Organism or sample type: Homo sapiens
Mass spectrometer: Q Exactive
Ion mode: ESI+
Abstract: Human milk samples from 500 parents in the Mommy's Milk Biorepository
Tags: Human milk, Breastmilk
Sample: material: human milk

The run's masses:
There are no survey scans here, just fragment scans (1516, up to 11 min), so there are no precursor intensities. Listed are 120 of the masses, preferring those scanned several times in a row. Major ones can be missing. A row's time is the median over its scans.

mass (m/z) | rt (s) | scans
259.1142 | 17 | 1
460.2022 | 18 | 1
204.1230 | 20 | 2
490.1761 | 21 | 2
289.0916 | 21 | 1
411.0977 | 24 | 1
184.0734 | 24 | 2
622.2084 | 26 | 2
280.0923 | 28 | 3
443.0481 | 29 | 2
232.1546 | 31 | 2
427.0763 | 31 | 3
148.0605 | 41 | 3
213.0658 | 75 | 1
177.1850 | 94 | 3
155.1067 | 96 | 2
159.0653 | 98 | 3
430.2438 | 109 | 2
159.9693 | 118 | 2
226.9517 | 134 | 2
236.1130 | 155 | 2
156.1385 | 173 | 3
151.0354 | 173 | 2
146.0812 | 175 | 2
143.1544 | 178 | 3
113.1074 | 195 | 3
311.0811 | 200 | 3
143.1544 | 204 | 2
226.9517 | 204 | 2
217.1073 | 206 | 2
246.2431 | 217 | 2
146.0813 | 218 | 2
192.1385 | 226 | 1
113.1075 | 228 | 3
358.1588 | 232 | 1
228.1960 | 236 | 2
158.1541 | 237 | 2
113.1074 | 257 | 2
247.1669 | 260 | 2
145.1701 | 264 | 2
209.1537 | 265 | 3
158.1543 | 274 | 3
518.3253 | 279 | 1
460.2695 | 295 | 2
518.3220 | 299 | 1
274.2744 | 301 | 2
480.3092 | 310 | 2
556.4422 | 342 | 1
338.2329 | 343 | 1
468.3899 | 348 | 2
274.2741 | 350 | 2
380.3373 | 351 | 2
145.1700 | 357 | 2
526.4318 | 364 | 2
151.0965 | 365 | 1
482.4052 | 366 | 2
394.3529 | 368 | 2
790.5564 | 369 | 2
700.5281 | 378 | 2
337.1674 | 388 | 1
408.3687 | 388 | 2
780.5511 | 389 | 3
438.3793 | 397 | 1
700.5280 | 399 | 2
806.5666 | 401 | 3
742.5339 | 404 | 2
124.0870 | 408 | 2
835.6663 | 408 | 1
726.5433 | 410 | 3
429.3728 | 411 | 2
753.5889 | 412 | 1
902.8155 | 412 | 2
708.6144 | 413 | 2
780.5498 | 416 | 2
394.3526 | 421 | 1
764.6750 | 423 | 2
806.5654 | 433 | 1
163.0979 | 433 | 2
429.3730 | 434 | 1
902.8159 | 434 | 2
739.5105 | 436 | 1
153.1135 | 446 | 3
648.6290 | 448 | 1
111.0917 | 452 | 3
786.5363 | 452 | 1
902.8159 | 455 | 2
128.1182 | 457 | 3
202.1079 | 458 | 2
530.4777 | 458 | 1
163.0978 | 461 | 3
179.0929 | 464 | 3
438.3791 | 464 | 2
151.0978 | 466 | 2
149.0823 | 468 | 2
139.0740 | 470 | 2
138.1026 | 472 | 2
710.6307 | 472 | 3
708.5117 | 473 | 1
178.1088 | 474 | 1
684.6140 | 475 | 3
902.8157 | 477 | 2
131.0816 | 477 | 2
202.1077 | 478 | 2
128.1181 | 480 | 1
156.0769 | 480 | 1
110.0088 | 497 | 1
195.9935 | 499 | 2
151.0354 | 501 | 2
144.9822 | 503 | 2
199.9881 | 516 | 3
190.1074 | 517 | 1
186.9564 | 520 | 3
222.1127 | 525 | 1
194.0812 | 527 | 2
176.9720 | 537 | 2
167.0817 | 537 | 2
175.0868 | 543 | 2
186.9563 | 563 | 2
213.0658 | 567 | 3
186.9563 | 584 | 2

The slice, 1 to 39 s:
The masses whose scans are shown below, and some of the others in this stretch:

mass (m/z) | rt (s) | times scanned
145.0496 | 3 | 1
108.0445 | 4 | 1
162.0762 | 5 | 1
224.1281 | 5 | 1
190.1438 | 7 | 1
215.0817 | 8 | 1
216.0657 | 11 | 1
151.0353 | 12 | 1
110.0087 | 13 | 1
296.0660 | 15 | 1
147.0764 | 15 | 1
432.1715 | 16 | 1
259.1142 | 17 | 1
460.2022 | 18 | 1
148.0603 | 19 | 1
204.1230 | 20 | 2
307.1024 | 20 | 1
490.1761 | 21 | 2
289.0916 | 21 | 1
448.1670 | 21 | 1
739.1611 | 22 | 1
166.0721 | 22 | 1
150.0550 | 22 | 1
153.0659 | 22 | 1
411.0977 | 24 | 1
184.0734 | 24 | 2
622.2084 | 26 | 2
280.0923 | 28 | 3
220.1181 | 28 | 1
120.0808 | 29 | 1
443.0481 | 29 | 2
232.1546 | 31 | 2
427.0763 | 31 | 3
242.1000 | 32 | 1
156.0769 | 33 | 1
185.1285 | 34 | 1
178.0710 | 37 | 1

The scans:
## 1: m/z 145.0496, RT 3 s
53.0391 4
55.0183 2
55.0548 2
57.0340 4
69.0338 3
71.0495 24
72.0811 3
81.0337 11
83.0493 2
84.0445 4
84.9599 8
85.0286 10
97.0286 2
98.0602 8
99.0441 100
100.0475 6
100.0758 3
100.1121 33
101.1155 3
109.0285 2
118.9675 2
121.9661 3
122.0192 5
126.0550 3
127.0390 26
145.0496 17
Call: Composition C6H9O4+; not identified further. Estimated probability 1.00.
Assigned peaks: 53.0391 = C4H5+ (loss of C2H4O4); 71.0495 = C4H7O+ (loss of C2H2O3); 81.0337 = C5H5O+ (loss of CH2O2 + H2O); 85.0286 = C4H5O2+ (loss of C2H4O2); 99.0441 = C5H7O2+ (loss of CH2O2); 127.0390 = C6H7O3+ (loss of H2O); 145.0496 = precursor

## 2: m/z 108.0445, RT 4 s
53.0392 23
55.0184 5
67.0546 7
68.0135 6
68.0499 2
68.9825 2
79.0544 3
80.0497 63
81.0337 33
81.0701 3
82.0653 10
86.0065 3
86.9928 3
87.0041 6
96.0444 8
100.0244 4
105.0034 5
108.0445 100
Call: Composition C6H6NO+; not identified further. Estimated probability 0.99.
Assigned peaks: 53.0392 = C4H5+ (loss of C2HNO); 55.0184 = C3H3O+ (loss of C3H3N); 68.0135 = C3H2NO+ (loss of C3H4); 80.0497 = C5H6N+ (loss of CO); 81.0337 = C5H5O+ (loss of HCN); 108.0445 = precursor
Possible structures (probability): 3-amino-4-hydroxycyclohexa-2,5-dien-1-one, NC1=CC(=O)C=CC1O as [M+H-H2O]+ (0.18); Pyridine-3-carbaldehyde, O=Cc1cccnc1 as [M+H]+ (0.05); not listed (0.77)

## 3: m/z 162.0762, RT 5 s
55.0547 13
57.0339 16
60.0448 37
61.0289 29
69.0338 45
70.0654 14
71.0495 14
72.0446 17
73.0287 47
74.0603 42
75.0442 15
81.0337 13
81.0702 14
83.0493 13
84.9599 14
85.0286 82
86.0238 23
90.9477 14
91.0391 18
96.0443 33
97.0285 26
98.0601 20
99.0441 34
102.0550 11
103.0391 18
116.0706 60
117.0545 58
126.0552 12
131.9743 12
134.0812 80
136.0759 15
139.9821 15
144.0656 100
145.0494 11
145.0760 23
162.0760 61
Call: Composition C6H12NO4+; not identified further. Estimated probability 1.00.
Assigned peaks: 55.0547 = C4H7+ (loss of C2H5NO4); 57.0339 = C3H5O+ (loss of C3H7NO3); 60.0448 = C2H6NO+ (loss of C4H6O3); 61.0289 = C2H5O2+ (loss of C4H7NO2); 69.0338 = C4H5O+ (loss of C2H7NO3); 70.0654 = C4H8N+ (loss of C2H4O4); 71.0495 = C4H7O+ (loss of C2H5NO3); 72.0446 = C3H6NO+ (loss of C3H6O3); 73.0287 = C3H5O2+ (loss of C3H7NO2); 74.0603 = C3H8NO+ (loss of C3H4O3); 75.0442 = C3H7O2+ (loss of C3H5NO2); 81.0337 = C5H5O+; 83.0493 = C5H7O+ (loss of CH5NO3); 85.0286 = C4H5O2+ (loss of C2H7NO2); 86.0238 = C3H4NO2+ (loss of C3H8O2); 91.0391 = C3H7O3+ (loss of C3H5NO); 96.0443 = C5H6NO+; 97.0285 = C5H5O2+; 98.0601 = C5H8NO+ (loss of CH2O2 + H2O); 99.0441 = C5H7O2+ (loss of CH5NO2); 102.0550 = C4H8NO2+ (loss of C2H4O2); 103.0391 = C4H7O3+ (loss of C2H5NO); 116.0706 = C5H10NO2+ (loss of CH2O2); 117.0545 = C5H9O3+ (loss of CH3NO); 126.0552 = C6H8NO2+ (loss of 2 H2O); 134.0812 = C5H12NO3+ (loss of CO); 144.0656 = C6H10NO3+ (loss of H2O); 145.0494 = C6H9O4+ (loss of NH3); 162.0760 = precursor

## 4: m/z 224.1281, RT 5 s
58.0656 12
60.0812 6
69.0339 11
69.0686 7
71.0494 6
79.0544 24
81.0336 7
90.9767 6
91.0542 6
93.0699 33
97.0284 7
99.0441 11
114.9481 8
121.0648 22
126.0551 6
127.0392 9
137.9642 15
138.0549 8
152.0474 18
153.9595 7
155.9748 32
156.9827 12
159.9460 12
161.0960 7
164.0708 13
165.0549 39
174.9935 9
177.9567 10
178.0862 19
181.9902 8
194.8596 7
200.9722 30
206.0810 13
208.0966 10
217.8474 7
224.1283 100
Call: Composition C12H18NO3+; not identified further. Estimated probability 1.00.
Assigned peaks: 58.0656 = C3H8N+ (loss of C9H10O3); 60.0812 = C3H10N+ (loss of C9H8O3); 69.0339 = C4H5O+ (loss of C8H13NO2); 71.0494 = C4H7O+ (loss of C8H11NO2); 79.0544 = C6H7+ (loss of C6H11NO3); 81.0336 = C5H5O+ (loss of C7H13NO2); 91.0542 = C7H7+ (loss of C5H11NO3); 93.0699 = C7H9+ (loss of C5H9NO3); 97.0284 = C5H5O2+ (loss of C7H13NO); 99.0441 = C5H7O2+ (loss of C7H11NO); 121.0648 = C8H9O+ (loss of C4H9NO2); 126.0551 = C6H8NO2+ (loss of C6H10O); 127.0392 = C6H7O3+ (loss of C6H11N); 138.0549 = C7H8NO2+ (loss of C5H10O); 152.0474 = C8H8O3+•; 161.0960 = C11H13O+ (loss of CH5NO2); 164.0708 = C9H10NO2+ (loss of C3H8O); 165.0549 = C9H9O3+ (loss of C3H9N); 178.0862 = C10H12NO2+ (loss of C2H6O); 208.0966 = C11H14NO3+ (loss of CH4); 224.1283 = precursor

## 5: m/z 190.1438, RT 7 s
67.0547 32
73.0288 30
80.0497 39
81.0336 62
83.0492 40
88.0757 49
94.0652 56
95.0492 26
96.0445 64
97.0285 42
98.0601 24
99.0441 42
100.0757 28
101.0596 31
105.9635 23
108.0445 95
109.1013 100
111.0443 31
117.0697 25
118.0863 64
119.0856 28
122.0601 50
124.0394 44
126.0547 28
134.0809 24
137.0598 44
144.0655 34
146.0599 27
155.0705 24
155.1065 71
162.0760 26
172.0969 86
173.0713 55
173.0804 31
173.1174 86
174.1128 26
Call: Composition C9H20NO3+; not identified further. Estimated probability 0.99.
Assigned peaks: 67.0547 = C5H7+; 73.0288 = C3H5O2+ (loss of C6H15NO); 81.0336 = C5H5O+; 83.0492 = C5H7O+; 95.0492 = C6H7O+; 97.0285 = C5H5O2+; 99.0441 = C5H7O2+; 101.0596 = C5H9O2+ (loss of C4H11NO); 109.1013 = C8H13+; 119.0856 = C9H11+; 155.1065 = C9H15O2+ (loss of H2O + NH3); 173.1174 = C9H17O3+ (loss of NH3); 174.1128 = C8H16NO3+ (loss of CH4)

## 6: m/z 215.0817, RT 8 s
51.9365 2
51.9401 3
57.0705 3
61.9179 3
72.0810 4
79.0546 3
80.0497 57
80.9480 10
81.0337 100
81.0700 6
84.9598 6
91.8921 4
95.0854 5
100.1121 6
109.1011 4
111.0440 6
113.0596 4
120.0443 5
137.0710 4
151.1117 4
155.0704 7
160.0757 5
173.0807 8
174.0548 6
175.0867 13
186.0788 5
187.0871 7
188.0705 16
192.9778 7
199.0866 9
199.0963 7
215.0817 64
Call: Composition C12H11N2O2+; not identified further. Estimated probability 0.98.
Assigned peaks: 80.0497 = C5H6N+ (loss of C7H5NO2); 81.0337 = C5H5O+ (loss of C7H6N2O); 111.0440 = C6H7O2+ (loss of C6H4N2); 120.0443 = C7H6NO+ (loss of C5H5NO); 160.0757 = C10H10NO+ (loss of C2HNO); 174.0548 = C10H8NO2+ (loss of C2H3N); 187.0871 = C11H11N2O+ (loss of CO); 188.0705 = C11H10NO2+ (loss of HCN); 215.0817 = precursor

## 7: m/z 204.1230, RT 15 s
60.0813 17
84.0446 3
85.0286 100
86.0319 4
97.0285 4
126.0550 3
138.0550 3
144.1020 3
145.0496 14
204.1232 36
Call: [M]+ of Acetylcarnitine (C9H18NO4); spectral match. C[N+](C)(C)CC(CC(=O)O)OC(C)=O Lipid shorthand: CAR 2:0. Class: Lipids and lipid-like molecules > Fatty Acyls.
Assigned peaks: 60.0813 = C3H10N+ protonated trimethylamine; 85.0286 = C4H5O2+ acylcarnitine marker; 144.1020 = C7H14NO2+ (loss of C2H4O2); 145.0496 = C6H9O4+ from *CC(CC(=O)O)OC(C)=O; 204.1232 = precursor

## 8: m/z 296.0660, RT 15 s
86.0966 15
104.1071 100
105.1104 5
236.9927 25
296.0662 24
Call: [M+K]+ of C8H20NO6P: Glycero-3-phosphocholine, C[N+](C)(C)CCOP(=O)([O-])OCC(O)CO. Estimated probability 0.95. Likely class: Glycerophospholipids.
Assigned peaks: 86.0966 = C5H12N+; 104.1071 = C5H14NO+ choline; 236.9927 = C5H11KO6P+ from *CCOP(=O)([O-])OCC(O)CO; 296.0662 = precursor
Possible structures for C8H20NO6P [M+K]+ (probability): Glycero-3-phosphocholine, C[N+](C)(C)CCOP(=O)([O-])OCC(O)CO (0.95); not listed (0.05)

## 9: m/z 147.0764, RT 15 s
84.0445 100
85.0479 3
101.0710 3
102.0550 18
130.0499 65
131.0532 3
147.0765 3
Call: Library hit: Glutamine; C5H10N2O3; [M+H]+; C(CC(=N)O)C(N)C(=O)O.
Assigned peaks: 84.0445 = C4H6NO+ (loss of CH5NO2); 101.0710 = C4H9N2O+ (loss of CH2O2); 102.0550 = C4H8NO2+ (loss of CH3NO); 130.0499 = C5H8NO3+ (loss of NH3); 147.0765 = precursor

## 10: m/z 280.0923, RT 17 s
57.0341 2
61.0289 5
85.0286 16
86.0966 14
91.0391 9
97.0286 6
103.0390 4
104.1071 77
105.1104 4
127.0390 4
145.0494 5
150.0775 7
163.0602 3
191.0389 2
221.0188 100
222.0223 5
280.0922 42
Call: [M+Na]+ of C8H20NO6P: Glycero-3-phosphocholine, C[N+](C)(C)CCOP(=O)([O-])OCC(O)CO. Estimated probability 0.94. Likely class: Glycerophospholipids.
Assigned peaks: 61.0289 = C2H5O2+; 85.0286 = C4H5O2+; 86.0966 = C5H12N+ (loss of C3H8NaO6P); 91.0391 = C3H7O3+ (loss of C5H13NNaO3P); 97.0286 = C5H5O2+; 103.0390 = C4H7O3+; 104.1071 = C5H14NO+ choline; 127.0390 = C6H7O3+; 221.0188 = C5H11NaO6P+ from *CCOP(=O)([O-])OCC(O)CO; 280.0922 = precursor
Possible structures for C8H20NO6P [M+Na]+ (probability): Glycero-3-phosphocholine, C[N+](C)(C)CCOP(=O)([O-])OCC(O)CO (0.94); not listed (0.06)

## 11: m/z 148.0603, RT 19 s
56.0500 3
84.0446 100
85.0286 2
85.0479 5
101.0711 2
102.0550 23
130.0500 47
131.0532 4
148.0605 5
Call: Putatively glutamic acid (C5H9NO4, [M+H]+): NC(CCC(=O)O)C(=O)O. Class: Carboxylic acids and derivatives.
Assigned peaks: 56.0500 = C3H6N+ (loss of C2H4O4); 84.0446 = C4H6NO+ (loss of CH2O2 + H2O); 85.0286 = C4H5O2+ (loss of CH5NO2); 102.0550 = C4H8NO2+ (loss of CH2O2); 130.0500 = C5H8NO3+ (loss of H2O); 148.0605 = precursor

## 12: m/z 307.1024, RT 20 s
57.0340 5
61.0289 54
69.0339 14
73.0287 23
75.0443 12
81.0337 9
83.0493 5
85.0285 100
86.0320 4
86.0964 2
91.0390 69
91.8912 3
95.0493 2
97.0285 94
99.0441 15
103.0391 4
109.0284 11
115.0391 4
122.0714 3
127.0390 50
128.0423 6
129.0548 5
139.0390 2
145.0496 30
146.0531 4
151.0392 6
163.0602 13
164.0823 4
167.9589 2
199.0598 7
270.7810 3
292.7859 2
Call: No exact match. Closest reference: Melibiose, OCC1OC(OCC2OC(O)C(O)C(O)C2O)C(O)C(O)C1O ([M+H-H2O]+ 325.1129), shifted by -18.0106 (-H2O). 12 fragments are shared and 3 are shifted. That gives C12H19O9+. The link is tentative.
Assigned peaks: 57.0340 = C3H5O+; 61.0289 = C2H5O2+; 69.0339 = C4H5O+; 73.0287 = C3H5O2+; 81.0337 = C5H5O+; 85.0285 = C4H5O2+; 91.0390 = C3H7O3+; 97.0285 = C5H5O2+; 99.0441 = C5H7O2+; 103.0391 = C4H7O3+; 109.0284 = C6H5O2+ (loss of C6H14O7); 115.0391 = C5H7O3+ (loss of C7H12O6); 127.0390 = C6H7O3+ (loss of C6H12O6); 145.0496 = C6H9O4+ (loss of C6H10O5); 163.0602 = C6H11O5+ (loss of C6H8O4)

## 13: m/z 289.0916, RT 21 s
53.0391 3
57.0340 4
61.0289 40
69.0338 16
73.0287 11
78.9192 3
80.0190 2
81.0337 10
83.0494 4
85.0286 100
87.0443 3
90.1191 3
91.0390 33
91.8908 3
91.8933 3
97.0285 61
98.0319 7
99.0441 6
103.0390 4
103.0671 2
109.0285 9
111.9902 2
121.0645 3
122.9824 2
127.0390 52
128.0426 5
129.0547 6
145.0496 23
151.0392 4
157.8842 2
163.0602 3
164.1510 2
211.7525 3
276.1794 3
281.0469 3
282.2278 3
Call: Composition C12H17O8+; not identified further. Estimated probability 1.00.
Assigned peaks: 57.0340 = C3H5O+; 61.0289 = C2H5O2+; 69.0338 = C4H5O+; 73.0287 = C3H5O2+; 81.0337 = C5H5O+; 85.0286 = C4H5O2+; 91.0390 = C3H7O3+ (loss of C9H10O5); 97.0285 = C5H5O2+ (loss of C7H12O6); 99.0441 = C5H7O2+ (loss of C7H10O6); 109.0285 = C6H5O2+ (loss of C6H12O6); 127.0390 = C6H7O3+ (loss of C6H10O5); 129.0547 = C6H9O3+ (loss of C6H8O5); 145.0496 = C6H9O4+ (loss of C6H8O4); 151.0392 = C8H7O3+ (loss of C4H10O5)

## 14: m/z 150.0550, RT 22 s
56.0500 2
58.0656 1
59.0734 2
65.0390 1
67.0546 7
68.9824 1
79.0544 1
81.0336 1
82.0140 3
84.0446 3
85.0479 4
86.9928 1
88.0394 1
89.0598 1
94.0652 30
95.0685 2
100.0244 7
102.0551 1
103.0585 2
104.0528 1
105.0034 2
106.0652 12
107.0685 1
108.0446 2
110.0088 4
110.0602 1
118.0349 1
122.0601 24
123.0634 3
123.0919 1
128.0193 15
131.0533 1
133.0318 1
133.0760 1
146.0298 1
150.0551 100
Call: Composition C8H8NO2+; not identified further. Estimated probability 1.00.
Assigned peaks: 65.0390 = C5H5+ (loss of C3H3NO2); 67.0546 = C5H7+ (loss of C3HNO2); 84.0446 = C4H6NO+ (loss of C4H2O); 94.0652 = C6H8N+ (loss of C2O2); 106.0652 = C7H8N+ (loss of CO2); 108.0446 = C6H6NO+ (loss of C2H2O); 122.0601 = C7H8NO+ (loss of CO); 150.0551 = precursor
Possible structures for C8H9NO3 [M+H-H2O]+ (probability): Pyridoxal, Cc1ncc(CO)c(C=O)c1O (0.22); not listed (0.78)

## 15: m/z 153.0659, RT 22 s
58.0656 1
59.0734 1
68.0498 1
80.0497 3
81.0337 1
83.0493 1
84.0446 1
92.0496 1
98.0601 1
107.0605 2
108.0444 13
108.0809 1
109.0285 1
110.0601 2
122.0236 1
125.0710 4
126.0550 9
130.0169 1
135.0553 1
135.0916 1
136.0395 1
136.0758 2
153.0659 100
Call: Composition C7H9N2O2+; not identified further. Estimated probability 1.00.
Assigned peaks: 68.0498 = C4H6N+ (loss of C3H3NO2); 80.0497 = C5H6N+ (loss of C2H3NO2); 81.0337 = C5H5O+ (loss of C2H4N2O); 84.0446 = C4H6NO+ (loss of C3H3NO); 92.0496 = C6H6N+ (loss of CH3NO2); 98.0601 = C5H8NO+ (loss of C2HNO); 107.0605 = C6H7N2+ (loss of CH2O2); 108.0444 = C6H6NO+ (loss of CH3NO); 109.0285 = C6H5O2+ (loss of CH4N2); 110.0601 = C6H8NO+ (loss of HNCO); 122.0236 = C6H4NO2+ (loss of CH5N); 125.0710 = C6H9N2O+ (loss of CO); 126.0550 = C6H8NO2+ (loss of HCN); 135.0553 = C7H7N2O+ (loss of H2O); 136.0395 = C7H6NO2+ (loss of NH3); 153.0659 = precursor

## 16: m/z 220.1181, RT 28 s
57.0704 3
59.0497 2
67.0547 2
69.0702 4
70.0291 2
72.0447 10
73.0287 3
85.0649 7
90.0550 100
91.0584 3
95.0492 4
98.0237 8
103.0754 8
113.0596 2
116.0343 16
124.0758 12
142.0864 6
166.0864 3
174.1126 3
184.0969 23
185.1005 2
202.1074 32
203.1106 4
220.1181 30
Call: Putatively pantothenic acid (C9H17NO5, [M+H]+): CC(C)(CO)C(O)C(=O)NCCC(=O)O. Compound class: Organooxygen compounds.
Assigned peaks: 57.0704 = C4H9+ (loss of C5H9NO5); 59.0497 = C3H7O+ (loss of C6H11NO4); 67.0547 = C5H7+ (loss of C4H11NO5); 69.0702 = C5H9+ (loss of C4H9NO5); 70.0291 = C3H4NO+ (loss of C6H14O4); 72.0447 = C3H6NO+ (loss of C6H12O4); 73.0287 = C3H5O2+ (loss of C6H13NO3); 85.0649 = C5H9O+ (loss of C4H9NO4); 90.0550 = C3H8NO2+ (loss of C6H10O3); 95.0492 = C6H7O+; 98.0237 = C4H4NO2+; 103.0754 = C5H11O2+ from *C(O)C(C)(C)CO; 113.0596 = C6H9O2+ (loss of C3H9NO3); 116.0343 = C4H6NO3+ from *C(=O)NCCC(=O)O; 124.0758 = C7H10NO+; 142.0864 = C7H12NO2+ (loss of C2H6O3); 166.0864 = C9H12NO2+ (loss of 3 H2O); 174.1126 = C8H16NO3+ (loss of CH2O2); 184.0969 = C9H14NO3+ (loss of 2 H2O); 202.1074 = C9H16NO4+ (loss of H2O); 220.1181 = precursor

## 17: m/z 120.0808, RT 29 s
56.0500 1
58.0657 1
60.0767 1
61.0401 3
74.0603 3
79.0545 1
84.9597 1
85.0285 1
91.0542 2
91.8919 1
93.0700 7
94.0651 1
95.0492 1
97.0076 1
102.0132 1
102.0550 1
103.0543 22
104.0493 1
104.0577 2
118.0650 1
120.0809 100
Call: Composition C8H10N+; not identified further. Estimated probability 1.00.
Assigned peaks: 56.0500 = C3H6N+ (loss of C5H4); 91.0542 = C7H7+ (loss of CH3N); 93.0700 = C7H9+ (loss of HCN); 103.0543 = C8H7+ (loss of NH3); 120.0809 = precursor

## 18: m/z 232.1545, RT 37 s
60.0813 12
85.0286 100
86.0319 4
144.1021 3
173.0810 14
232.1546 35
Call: CAR 4:0, C11H21NO4, [M+H]+ (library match).
Assigned peaks: 60.0813 = C3H10N+ (loss of C8H12O4); 85.0286 = C4H5O2+ (loss of C7H17NO2); 144.1021 = C7H14NO2+ (loss of C4H8O2); 173.0810 = C8H13O4+ (loss of C3H9N); 232.1546 = precursor

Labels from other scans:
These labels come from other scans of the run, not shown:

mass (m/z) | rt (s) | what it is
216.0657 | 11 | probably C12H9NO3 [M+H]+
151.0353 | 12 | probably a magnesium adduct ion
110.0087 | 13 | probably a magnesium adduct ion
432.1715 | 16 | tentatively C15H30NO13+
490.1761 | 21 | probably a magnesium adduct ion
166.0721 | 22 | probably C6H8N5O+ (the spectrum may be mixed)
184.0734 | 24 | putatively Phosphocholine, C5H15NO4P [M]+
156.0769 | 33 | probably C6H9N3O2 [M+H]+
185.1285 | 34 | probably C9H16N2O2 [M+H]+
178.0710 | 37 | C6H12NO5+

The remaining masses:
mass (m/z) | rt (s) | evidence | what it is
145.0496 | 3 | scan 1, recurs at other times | C6H9O4+ (perhaps background, or a peak's tail)
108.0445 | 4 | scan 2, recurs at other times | C6H6NO+ (perhaps background, or a peak's tail)
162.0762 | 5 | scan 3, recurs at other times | C6H12NO4+ (perhaps background, or a peak's tail)
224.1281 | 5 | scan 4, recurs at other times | C12H18NO3+ (perhaps background, or a peak's tail)
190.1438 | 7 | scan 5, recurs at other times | C9H20NO3+ (perhaps background, or a peak's tail)
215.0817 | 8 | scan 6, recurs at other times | C12H11N2O2+ (perhaps background, or a peak's tail)
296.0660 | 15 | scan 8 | Glycero-3-phosphocholine, C8H20NO6P [M+K]+
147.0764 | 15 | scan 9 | putatively Glutamine, C5H10N2O3 [M+H]+
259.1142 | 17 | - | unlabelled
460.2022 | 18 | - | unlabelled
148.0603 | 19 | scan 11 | putatively glutamic acid, C5H9NO4 [M+H]+
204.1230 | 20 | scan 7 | putatively Acetylcarnitine, C9H18NO4 [M]+
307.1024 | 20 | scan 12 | C12H19O9+
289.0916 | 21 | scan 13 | C12H17O8+
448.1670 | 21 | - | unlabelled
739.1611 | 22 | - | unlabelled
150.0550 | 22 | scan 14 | C8H8NO2+
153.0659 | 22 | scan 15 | C7H9N2O2+
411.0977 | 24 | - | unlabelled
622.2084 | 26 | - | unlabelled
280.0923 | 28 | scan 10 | Glycero-3-phosphocholine, C8H20NO6P [M+Na]+
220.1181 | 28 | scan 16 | putatively pantothenic acid, C9H17NO5 [M+H]+
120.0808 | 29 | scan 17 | C8H10N+
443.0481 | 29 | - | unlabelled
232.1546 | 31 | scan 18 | putatively CAR 4:0, C11H21NO4 [M+H]+
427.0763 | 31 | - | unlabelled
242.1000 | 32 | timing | probably [M+Na]+ of the molecule that gives 220.1181 (putatively pantothenic acid)

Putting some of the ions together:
- At 28 s, 2 masses probably come from one molecule, putatively pantothenic acid (C9H17NO5): 220.1181 [M+H]+ and 242.1000 [M+Na]+.